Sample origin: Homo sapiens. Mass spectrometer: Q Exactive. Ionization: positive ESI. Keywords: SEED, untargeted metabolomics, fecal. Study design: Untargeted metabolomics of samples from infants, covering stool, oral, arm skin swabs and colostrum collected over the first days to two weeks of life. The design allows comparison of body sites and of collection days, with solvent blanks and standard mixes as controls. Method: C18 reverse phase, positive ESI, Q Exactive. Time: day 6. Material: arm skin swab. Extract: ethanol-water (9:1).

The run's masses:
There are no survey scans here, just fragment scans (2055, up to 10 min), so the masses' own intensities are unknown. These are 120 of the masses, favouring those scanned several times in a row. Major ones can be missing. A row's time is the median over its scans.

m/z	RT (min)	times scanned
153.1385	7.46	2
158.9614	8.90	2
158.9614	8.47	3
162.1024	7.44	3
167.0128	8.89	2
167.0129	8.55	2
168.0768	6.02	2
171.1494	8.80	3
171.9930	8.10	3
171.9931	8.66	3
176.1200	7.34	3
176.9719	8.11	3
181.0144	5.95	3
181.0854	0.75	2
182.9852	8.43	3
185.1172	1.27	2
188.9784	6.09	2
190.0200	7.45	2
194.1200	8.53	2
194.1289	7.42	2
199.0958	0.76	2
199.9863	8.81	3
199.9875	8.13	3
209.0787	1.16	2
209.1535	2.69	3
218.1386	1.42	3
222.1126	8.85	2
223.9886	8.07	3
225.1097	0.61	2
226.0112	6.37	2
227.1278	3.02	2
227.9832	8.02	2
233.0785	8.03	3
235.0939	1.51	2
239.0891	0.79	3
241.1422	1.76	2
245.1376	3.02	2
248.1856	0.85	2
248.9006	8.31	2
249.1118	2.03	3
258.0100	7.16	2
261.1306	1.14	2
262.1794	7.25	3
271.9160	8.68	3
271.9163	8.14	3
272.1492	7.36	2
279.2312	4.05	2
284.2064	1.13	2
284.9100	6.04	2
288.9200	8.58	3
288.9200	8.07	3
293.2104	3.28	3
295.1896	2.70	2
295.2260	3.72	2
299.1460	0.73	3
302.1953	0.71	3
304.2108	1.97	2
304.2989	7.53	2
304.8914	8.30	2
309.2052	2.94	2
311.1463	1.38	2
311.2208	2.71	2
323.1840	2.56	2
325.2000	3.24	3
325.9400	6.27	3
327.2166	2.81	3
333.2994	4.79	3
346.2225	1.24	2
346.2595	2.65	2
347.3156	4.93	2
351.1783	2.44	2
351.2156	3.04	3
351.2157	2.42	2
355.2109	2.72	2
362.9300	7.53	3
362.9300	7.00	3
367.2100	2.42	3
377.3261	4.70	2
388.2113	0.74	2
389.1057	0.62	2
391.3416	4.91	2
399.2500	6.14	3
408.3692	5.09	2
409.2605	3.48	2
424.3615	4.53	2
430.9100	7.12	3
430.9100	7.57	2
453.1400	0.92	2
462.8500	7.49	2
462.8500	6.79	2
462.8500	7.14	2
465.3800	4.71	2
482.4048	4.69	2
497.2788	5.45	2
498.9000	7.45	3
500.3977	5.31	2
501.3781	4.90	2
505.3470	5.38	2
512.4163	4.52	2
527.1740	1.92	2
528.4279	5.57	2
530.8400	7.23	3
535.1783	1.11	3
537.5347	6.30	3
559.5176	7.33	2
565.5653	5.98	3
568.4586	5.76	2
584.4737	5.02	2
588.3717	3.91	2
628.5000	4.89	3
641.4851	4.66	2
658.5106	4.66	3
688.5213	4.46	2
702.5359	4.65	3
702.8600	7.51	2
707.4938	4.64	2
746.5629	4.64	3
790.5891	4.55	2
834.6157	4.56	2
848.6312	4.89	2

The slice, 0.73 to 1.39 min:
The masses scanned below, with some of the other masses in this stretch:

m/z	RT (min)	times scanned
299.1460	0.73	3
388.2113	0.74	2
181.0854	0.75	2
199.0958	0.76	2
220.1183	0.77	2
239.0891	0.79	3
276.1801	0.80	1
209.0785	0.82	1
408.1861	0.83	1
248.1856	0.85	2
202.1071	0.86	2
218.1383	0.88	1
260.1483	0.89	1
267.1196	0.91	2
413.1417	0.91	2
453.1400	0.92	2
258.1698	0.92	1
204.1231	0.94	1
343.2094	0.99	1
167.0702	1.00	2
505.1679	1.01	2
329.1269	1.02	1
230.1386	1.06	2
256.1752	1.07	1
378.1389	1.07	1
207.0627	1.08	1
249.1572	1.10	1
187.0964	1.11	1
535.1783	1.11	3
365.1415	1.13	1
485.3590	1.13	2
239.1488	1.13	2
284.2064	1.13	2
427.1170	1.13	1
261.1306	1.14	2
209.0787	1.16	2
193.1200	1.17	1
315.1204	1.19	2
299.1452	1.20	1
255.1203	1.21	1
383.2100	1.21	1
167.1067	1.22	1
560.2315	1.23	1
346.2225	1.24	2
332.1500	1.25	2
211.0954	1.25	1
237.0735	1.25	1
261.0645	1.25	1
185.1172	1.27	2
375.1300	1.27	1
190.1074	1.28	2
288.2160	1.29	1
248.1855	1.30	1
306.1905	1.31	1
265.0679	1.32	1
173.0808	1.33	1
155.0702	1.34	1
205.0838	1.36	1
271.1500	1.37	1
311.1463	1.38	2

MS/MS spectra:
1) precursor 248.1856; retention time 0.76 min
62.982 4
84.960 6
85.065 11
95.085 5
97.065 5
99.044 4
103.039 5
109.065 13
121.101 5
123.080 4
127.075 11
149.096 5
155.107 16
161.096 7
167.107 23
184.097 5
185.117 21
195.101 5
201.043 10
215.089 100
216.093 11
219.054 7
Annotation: Ion C12H26NO4+, likely [M+NH4]+ of C12H22O4; structure open.

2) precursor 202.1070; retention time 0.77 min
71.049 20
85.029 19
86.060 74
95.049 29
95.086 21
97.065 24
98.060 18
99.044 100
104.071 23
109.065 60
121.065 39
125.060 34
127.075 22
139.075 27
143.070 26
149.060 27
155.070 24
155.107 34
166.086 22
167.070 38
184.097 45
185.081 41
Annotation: Composition C9H16NO4+; not identified further. May be an in-source fragment. (p = 1.00).
Peaks: 71.049: C4H7O+; 85.029: C4H5O2+; 86.060: C4H8NO+; 95.049: C6H7O+; 95.086: C7H11+; 97.065: C6H9O+; 98.060: C5H8NO+; 99.044: C5H7O2+; 104.071: C4H10NO2+ (loss of C5H6O2); 109.065: C7H9O+ (loss of C2H7NO3); 121.065: C8H9O+; 125.060: C7H9O2+ (loss of C2H7NO2); 127.075: C7H11O2+ (loss of C2H5NO2); 139.075: C8H11O2+ (loss of CH5NO2); 143.070: C7H11O3+ (loss of C2H5NO); 149.060: C9H9O2+ (loss of 2 H2O + NH3); 155.070: C8H11O3+ (loss of CH5NO); 166.086: C9H12NO2+ (loss of 2 H2O); 167.070: C9H11O3+ (loss of H2O + NH3); 184.097: C9H14NO3+ (loss of H2O); 185.081: C9H13O4+ (loss of NH3)

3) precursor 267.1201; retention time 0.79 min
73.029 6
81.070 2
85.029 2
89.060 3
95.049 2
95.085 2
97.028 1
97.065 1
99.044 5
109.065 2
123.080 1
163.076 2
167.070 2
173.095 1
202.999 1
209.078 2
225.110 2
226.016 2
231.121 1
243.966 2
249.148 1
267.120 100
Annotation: Ion formula probably C12H20NaO5+. (p = 0.56).
Peaks: 73.029: C3H5O2+; 81.070: C6H9+; 85.029: C4H5O2+; 89.060: C4H9O2+; 95.049: C6H7O+; 95.085: C7H11+; 97.028: C5H5O2+; 97.065: C6H9O+; 99.044: C5H7O2+; 109.065: C7H9O+; 163.076: C10H11O2+; 167.070: C9H11O3+; 173.095: C12H13O+; 209.078: C9H14NaO4+ (loss of C3H6O); 225.110: C10H18NaO4+ (loss of C2H2O); 267.120: precursor

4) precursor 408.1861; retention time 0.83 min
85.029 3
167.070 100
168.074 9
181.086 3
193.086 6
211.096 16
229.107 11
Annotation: Tentatively COc1cc(CC(O)CO)cc(OC)c1OC1OC(CO)C(O)C(O)C1O or a related isomer (C17H26O10, [M+NH4]+). (p = 0.53).
Peaks: 167.070: C9H11O3+; 193.086: C11H13O3+; 211.096: C11H15O4+; 229.107: C11H17O5+

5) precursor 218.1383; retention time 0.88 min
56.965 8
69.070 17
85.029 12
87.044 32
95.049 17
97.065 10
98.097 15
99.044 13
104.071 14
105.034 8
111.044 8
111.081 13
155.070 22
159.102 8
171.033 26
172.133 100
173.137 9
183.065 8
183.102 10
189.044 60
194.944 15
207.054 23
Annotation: Composition C10H20NO4+; not identified further. (p = 1.00).
Peaks: 69.070: C5H9+; 85.029: C4H5O2+; 87.044: C4H7O2+; 95.049: C6H7O+; 97.065: C6H9O+; 98.097: C6H12N+; 99.044: C5H7O2+; 104.071: C4H10NO2+; 105.034: C7H5O+; 111.044: C6H7O2+; 111.081: C7H11O+; 155.070: C8H11O3+; 159.102: C8H15O3+ (loss of C2H5NO); 172.133: C9H18NO2+ (loss of CH2O2); 183.102: C10H15O3+ (loss of H2O + NH3)

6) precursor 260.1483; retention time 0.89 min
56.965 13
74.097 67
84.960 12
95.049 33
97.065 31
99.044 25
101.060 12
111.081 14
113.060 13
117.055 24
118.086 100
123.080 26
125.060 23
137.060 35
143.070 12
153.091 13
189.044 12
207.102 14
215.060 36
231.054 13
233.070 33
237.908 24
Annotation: Composition C12H22NO5+; not identified further. (p = 0.92).
Peaks: 95.049: C6H7O+; 97.065: C6H9O+; 99.044: C5H7O2+; 101.060: C5H9O2+; 111.081: C7H11O+; 113.060: C6H9O2+; 117.055: C5H9O3+; 125.060: C7H9O2+; 137.060: C8H9O2+; 143.070: C7H11O3+; 153.091: C9H13O2+; 207.102: C12H15O3+ (loss of 2 H2O + NH3)

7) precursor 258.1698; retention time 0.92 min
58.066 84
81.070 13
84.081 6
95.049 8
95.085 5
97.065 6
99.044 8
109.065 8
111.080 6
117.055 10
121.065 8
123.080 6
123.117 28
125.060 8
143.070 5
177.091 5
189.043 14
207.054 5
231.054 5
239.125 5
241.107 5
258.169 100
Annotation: Composition C13H24NO4+; not identified further. (p = 1.00).
Peaks: 58.066: C3H8N+; 81.070: C6H9+; 84.081: C5H10N+; 95.049: C6H7O+; 95.085: C7H11+; 97.065: C6H9O+; 99.044: C5H7O2+; 109.065: C7H9O+; 111.080: C7H11O+; 117.055: C5H9O3+; 121.065: C8H9O+; 123.117: C9H15+; 125.060: C7H9O2+; 143.070: C7H11O3+; 177.091: C11H13O2+; 258.169: precursor
Chance of each structure for C13H23NO4 [M+H]+: 4-oxo-4-(2,2,6,6-tetramethylpiperidin-4-yl)oxybutanoic acid, CC1(C)CC(OC(=O)CCC(=O)O)CC(C)(C)N1 (23%); COC(=O)CC(=O)OC1CC(C)(C)NC(C)(C)C1 (4%); other (73%)

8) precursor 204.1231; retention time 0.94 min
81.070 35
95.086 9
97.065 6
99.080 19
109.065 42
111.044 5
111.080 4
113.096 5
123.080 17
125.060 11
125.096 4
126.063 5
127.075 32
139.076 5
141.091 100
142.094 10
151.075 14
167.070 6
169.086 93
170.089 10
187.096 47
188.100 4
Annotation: Ion C9H18NO4+, likely [M+NH4]+ of C9H14O4; structure open. (p = 0.91).
Peaks: 81.070: C6H9+; 95.086: C7H11+; 97.065: C6H9O+; 99.080: C6H11O+; 109.065: C7H9O+; 111.044: C6H7O2+; 113.096: C7H13O+ (loss of C2H5NO3); 125.060: C7H9O2+; 127.075: C7H11O2+ (loss of C2H7NO2); 139.076: C8H11O2+; 141.091: C8H13O2+ (loss of CH5NO2); 151.075: C9H11O2+ (loss of 2 H2O + NH3); 169.086: C9H13O3+ (loss of H2O + NH3); 187.096: C9H15O4+ (loss of NH3)

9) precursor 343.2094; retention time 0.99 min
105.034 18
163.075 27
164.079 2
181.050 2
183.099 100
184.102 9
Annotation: Composition C16H32NaO6+; not identified further. (p = 0.97).
Peaks: 105.034: C7H5O+; 163.075: C10H11O2+; 183.099: C8H16NaO3+

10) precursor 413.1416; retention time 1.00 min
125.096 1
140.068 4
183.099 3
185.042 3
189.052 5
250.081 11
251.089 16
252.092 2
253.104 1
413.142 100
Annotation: Elutes with scan 4, and together they fit one molecule, C17H26O10, as [M+NH4]+ there and [M+Na]+ here. That would make the ion C17H26NaO10+.
Peaks: 183.099: C8H16NaO3+; 185.042: C6H10NaO5+; 189.052: C9H10NaO3+; 250.081: C11H15NaO5+•; 251.089: C11H16NaO5+; 413.142: precursor
Chance of each structure for C17H26O10 [M+Na]+: COc1cc(CC(O)CO)cc(OC)c1OC1OC(CO)C(O)C(O)C1O (48%); other (52%)

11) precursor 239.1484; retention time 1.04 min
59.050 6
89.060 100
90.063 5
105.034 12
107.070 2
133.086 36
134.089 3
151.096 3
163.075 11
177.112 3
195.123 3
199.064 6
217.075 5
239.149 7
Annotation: Composition C10H23O6+; not identified further. May be an in-source fragment. (p = 1.00).
Peaks: 59.050: C3H7O+; 89.060: C4H9O2+; 105.034: C7H5O+; 133.086: C6H13O3+; 239.149: precursor

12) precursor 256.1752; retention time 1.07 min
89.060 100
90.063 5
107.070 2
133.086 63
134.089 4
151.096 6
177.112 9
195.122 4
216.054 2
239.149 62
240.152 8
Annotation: [M+NH4]+ of C10H22O6: pentaethylene glycol, OCCOCCOCCOCCOCCO. (p = 0.91). Class: Organooxygen compounds.
Peaks: 89.060: C4H9O2+; 133.086: C6H13O3+; 151.096: C6H15O4+; 177.112: C8H17O4+; 195.122: C8H19O5+ (loss of C2H7NO); 239.149: C10H23O6+ (loss of NH3)
Chance of each structure for C10H22O6 [M+NH4]+: pentaethylene glycol, OCCOCCOCCOCCOCCO (91%); other (9%)

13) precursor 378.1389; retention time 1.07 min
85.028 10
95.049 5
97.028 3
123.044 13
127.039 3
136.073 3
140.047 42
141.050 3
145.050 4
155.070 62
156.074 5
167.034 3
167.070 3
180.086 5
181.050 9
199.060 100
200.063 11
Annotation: [M+NH4]+ of C15H20O10: Glucosyringic acid, COc1cc(C(=O)O)cc(OC)c1OC1OC(CO)C(O)C(O)C1O, or an isomer much like it. (p = 0.94). Class: Tannins.
Peaks: 85.028: C4H5O2+; 95.049: C6H7O+; 123.044: C7H7O2+; 140.047: C7H8O3+•; 155.070: C8H11O3+; 180.086: C6H14NO5+; 181.050: C9H9O4+; 199.060: C9H11O5+
Chance of each structure for C15H20O10 [M+NH4]+: Glucosyringic acid, COc1cc(C(=O)O)cc(OC)c1OC1OC(CO)C(O)C(O)C1O (40%); Benzoic acid + 1O, 2MeO, O-Hex, COc1cc(C(=O)OC2OC(CO)C(O)C(O)C2O)cc(OC)c1O (12%); other (48%)

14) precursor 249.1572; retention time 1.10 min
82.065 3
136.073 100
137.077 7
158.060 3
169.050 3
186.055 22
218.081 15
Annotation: Composition C12H22N2NaO2+; not identified further. This ion alone may not settle the call. (p = 0.94).
Peaks: 136.073: C6H11NNaO+

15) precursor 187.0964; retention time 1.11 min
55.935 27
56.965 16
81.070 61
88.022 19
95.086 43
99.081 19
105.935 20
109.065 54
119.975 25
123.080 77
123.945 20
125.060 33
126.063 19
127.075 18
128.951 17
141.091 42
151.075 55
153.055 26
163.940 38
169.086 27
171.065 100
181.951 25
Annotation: Composition C9H15O4+; not identified further. May be an in-source fragment. (p = 1.00).
Peaks: 81.070: C6H9+; 95.086: C7H11+ (loss of C2H4O4); 99.081: C6H11O+ (loss of C3H4O3); 109.065: C7H9O+ (loss of C2H6O3); 125.060: C7H9O2+ (loss of C2H6O2); 127.075: C7H11O2+ (loss of C2H4O2); 141.091: C8H13O2+ (loss of CH2O2); 151.075: C9H11O2+ (loss of 2 H2O); 153.055: C8H9O3+; 169.086: C9H13O3+ (loss of H2O); 171.065: C8H11O4+ (loss of CH4)

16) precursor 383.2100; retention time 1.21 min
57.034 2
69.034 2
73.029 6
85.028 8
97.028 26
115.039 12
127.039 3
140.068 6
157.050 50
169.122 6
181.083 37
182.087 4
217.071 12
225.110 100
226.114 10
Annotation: Small ions: 115.039 C5H7O3+, 85.028 C4H5O2+, 73.029 C3H5O2+. Formula: undetermined. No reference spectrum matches.

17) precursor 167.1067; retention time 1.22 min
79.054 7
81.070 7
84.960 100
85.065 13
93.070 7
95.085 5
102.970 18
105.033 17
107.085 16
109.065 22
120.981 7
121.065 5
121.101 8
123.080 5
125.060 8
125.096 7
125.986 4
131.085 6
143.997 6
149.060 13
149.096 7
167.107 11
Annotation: Ion C10H15O2+, likely [M+H]+ of C10H14O2; structure open. Much of the strong signal is not assigned to this ion.

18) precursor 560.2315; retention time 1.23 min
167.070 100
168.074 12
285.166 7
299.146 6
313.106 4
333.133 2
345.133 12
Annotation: Ion C25H38NO13+, likely [M+NH4]+ of C25H34O13; structure open. (p = 0.99).
Peaks: 167.070: C9H11O3+

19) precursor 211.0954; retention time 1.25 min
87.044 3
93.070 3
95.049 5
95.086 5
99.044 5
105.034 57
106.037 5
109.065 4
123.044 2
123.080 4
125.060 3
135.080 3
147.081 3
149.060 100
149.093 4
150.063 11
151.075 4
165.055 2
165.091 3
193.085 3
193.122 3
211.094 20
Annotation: Tentatively 2-(2-Hydroxyethoxy)ethyl benzoate, O=C(OCCOCCO)c1ccccc1 or a related isomer (C11H14O4, [M+H]+). (p = 0.52). Class: Benzene and substituted derivatives.
Peaks: 95.049: C6H7O+; 95.086: C7H11+; 99.044: C5H7O2+; 105.034: C7H5O+; 149.060: C9H9O2+ (loss of C2H6O2); 211.094: precursor
Chance of each structure for C11H14O4 [M+H]+: 2-(2-Hydroxyethoxy)ethyl benzoate, O=C(OCCOCCO)c1ccccc1 (42%); other (58%)

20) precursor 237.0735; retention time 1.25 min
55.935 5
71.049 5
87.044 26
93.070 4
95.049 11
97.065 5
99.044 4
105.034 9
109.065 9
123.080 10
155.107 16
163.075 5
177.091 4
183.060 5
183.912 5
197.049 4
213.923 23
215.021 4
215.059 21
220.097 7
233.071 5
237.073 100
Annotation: Ion C10H14NaO5+, likely [M+Na]+ of C10H14O5; structure open.

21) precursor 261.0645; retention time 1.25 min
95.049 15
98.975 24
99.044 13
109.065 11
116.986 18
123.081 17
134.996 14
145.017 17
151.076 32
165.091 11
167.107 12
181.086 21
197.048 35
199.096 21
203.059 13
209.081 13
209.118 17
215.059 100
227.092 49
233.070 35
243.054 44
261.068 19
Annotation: Reads as metal adduct ion. (p = 0.59)

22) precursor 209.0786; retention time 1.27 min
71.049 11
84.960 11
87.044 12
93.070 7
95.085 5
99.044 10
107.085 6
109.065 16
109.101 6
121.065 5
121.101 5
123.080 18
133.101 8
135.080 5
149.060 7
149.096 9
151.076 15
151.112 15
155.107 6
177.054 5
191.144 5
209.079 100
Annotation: Ion C9H14NaO4+, likely [M+Na]+ of C9H14O4; structure open. This ion alone may not settle the call. (p = 0.80).
Peaks: 71.049: C4H7O+; 87.044: C4H7O2+; 93.070: C7H9+; 95.085: C7H11+; 99.044: C5H7O2+; 107.085: C8H11+; 109.065: C7H9O+; 121.065: C8H9O+; 135.080: C9H11O+; 149.060: C9H9O2+; 151.076: C9H11O2+; 209.079: precursor

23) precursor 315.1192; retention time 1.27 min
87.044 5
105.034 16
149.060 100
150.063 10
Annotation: Ranked ion formulas (unconfirmed): C13H19N2O7+, score 0.35. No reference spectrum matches.

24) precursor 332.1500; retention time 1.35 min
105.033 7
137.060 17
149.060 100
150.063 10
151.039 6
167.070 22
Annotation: [M+NH4]+ of C18H18O5; best candidate, uncertain: Diethylene glycol dibenzoate, O=C(OCCOCCOC(=O)c1ccccc1)c1ccccc1. (p = 0.67). Class: Benzene and substituted derivatives.
Peaks: 105.033: C7H5O+; 137.060: C8H9O2+; 149.060: C9H9O2+; 151.039: C8H7O3+; 167.070: C9H11O3+
Chance of each structure for C18H18O5 [M+NH4]+: Diethylene glycol dibenzoate, O=C(OCCOCCOC(=O)c1ccccc1)c1ccccc1 (67%); other (33%)

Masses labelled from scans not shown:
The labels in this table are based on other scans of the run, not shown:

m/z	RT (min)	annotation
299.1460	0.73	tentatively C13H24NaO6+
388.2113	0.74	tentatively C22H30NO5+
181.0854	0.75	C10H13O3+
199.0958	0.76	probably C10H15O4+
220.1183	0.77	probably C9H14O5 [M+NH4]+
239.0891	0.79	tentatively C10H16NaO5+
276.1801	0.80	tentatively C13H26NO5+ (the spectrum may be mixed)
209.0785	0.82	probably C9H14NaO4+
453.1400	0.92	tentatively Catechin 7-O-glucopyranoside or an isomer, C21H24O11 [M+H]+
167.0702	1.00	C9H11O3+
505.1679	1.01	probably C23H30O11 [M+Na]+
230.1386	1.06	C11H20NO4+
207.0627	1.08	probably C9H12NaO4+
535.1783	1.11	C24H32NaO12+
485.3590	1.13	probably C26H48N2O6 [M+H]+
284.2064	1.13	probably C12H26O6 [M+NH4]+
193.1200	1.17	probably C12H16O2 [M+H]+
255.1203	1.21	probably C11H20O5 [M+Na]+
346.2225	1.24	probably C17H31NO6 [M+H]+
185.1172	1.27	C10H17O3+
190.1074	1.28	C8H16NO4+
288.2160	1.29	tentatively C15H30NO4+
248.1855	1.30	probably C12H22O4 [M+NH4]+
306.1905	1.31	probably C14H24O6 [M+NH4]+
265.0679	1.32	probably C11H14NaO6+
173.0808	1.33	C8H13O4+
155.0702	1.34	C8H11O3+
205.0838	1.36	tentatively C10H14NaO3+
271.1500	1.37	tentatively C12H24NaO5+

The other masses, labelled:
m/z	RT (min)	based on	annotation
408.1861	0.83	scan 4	tentatively COc1cc(CC(O)CO)cc(OC)c1OC1OC(CO)C(O)C(O)C1O or an isomer, C17H26O10 [M+NH4]+
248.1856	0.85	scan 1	probably C12H22O4 [M+NH4]+
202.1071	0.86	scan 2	C9H16NO4+
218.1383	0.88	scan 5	C10H20NO4+
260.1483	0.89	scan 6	C12H22NO5+
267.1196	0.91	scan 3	tentatively C12H20NaO5+
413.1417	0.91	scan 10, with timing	probably [M+Na]+ of the molecule that gives 408.1861 (tentatively COc1cc(CC(O)CO)cc(OC)c1OC1OC(CO)C(O)C(O)C1O or an isomer)
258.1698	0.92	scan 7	C13H24NO4+
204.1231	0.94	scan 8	probably C9H14O4 [M+NH4]+
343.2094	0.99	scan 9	C16H32NaO6+
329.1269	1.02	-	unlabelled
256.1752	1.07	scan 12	pentaethylene glycol, C10H22O6 [M+NH4]+, usually a lab contaminant
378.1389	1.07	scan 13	Glucosyringic acid or an isomer, C15H20O10 [M+NH4]+
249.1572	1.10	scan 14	probably C12H22N2NaO2+
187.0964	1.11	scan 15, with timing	probably [M+H]+ of the molecule that gives 209.0787 (C9H14O4)
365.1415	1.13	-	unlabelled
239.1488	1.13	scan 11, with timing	probably [M+H]+ of the molecule that gives 256.1752 (pentaethylene glycol), usually a lab contaminant
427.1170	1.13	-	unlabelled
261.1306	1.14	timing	probably [M+Na]+ of the molecule that gives 256.1752 (pentaethylene glycol), usually a lab contaminant
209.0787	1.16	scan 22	probably C9H14O4 [M+Na]+
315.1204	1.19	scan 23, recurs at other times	unlabelled (perhaps background, or a peak's tail)
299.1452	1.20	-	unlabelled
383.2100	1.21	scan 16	unlabelled
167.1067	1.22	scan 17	probably C10H14O2 [M+H]+ (the spectrum may be mixed)
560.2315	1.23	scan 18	probably C25H34O13 [M+NH4]+
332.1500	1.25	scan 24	tentatively Diethylene glycol dibenzoate, C18H18O5 [M+NH4]+, usually a lab contaminant
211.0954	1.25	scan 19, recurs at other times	tentatively 2-(2-Hydroxyethoxy)ethyl benzoate or an isomer, C11H14O4 [M+H]+, usually a lab contaminant (perhaps background, or a peak's tail)
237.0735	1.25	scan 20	probably C10H14O5 [M+Na]+
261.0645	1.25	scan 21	probably a metal adduct ion
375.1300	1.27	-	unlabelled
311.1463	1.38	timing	probably [M+Na]+ of the molecule that gives 306.1905 (C14H24O6)

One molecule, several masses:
- At 0.83 min, 2 masses probably come from one molecule, tentatively COc1cc(CC(O)CO)cc(OC)c1OC1OC(CO)C(O)C(O)C1O or an isomer (C17H26O10): 408.1861 [M+NH4]+ and 413.1417 [M+Na]+.
- At 1.07 min, 3 masses probably come from one molecule, pentaethylene glycol (C10H22O6), usually a lab contaminant: 256.1752 [M+NH4]+, 239.1488 [M+H]+ and 261.1306 [M+Na]+.
- At 1.16 min, 2 masses probably come from one molecule, C9H14O4: 209.0787 [M+Na]+ and 187.0964 [M+H]+.
- At 1.31 min, 2 masses probably come from one molecule, C14H24O6: 306.1905 [M+NH4]+ and 311.1463 [M+Na]+.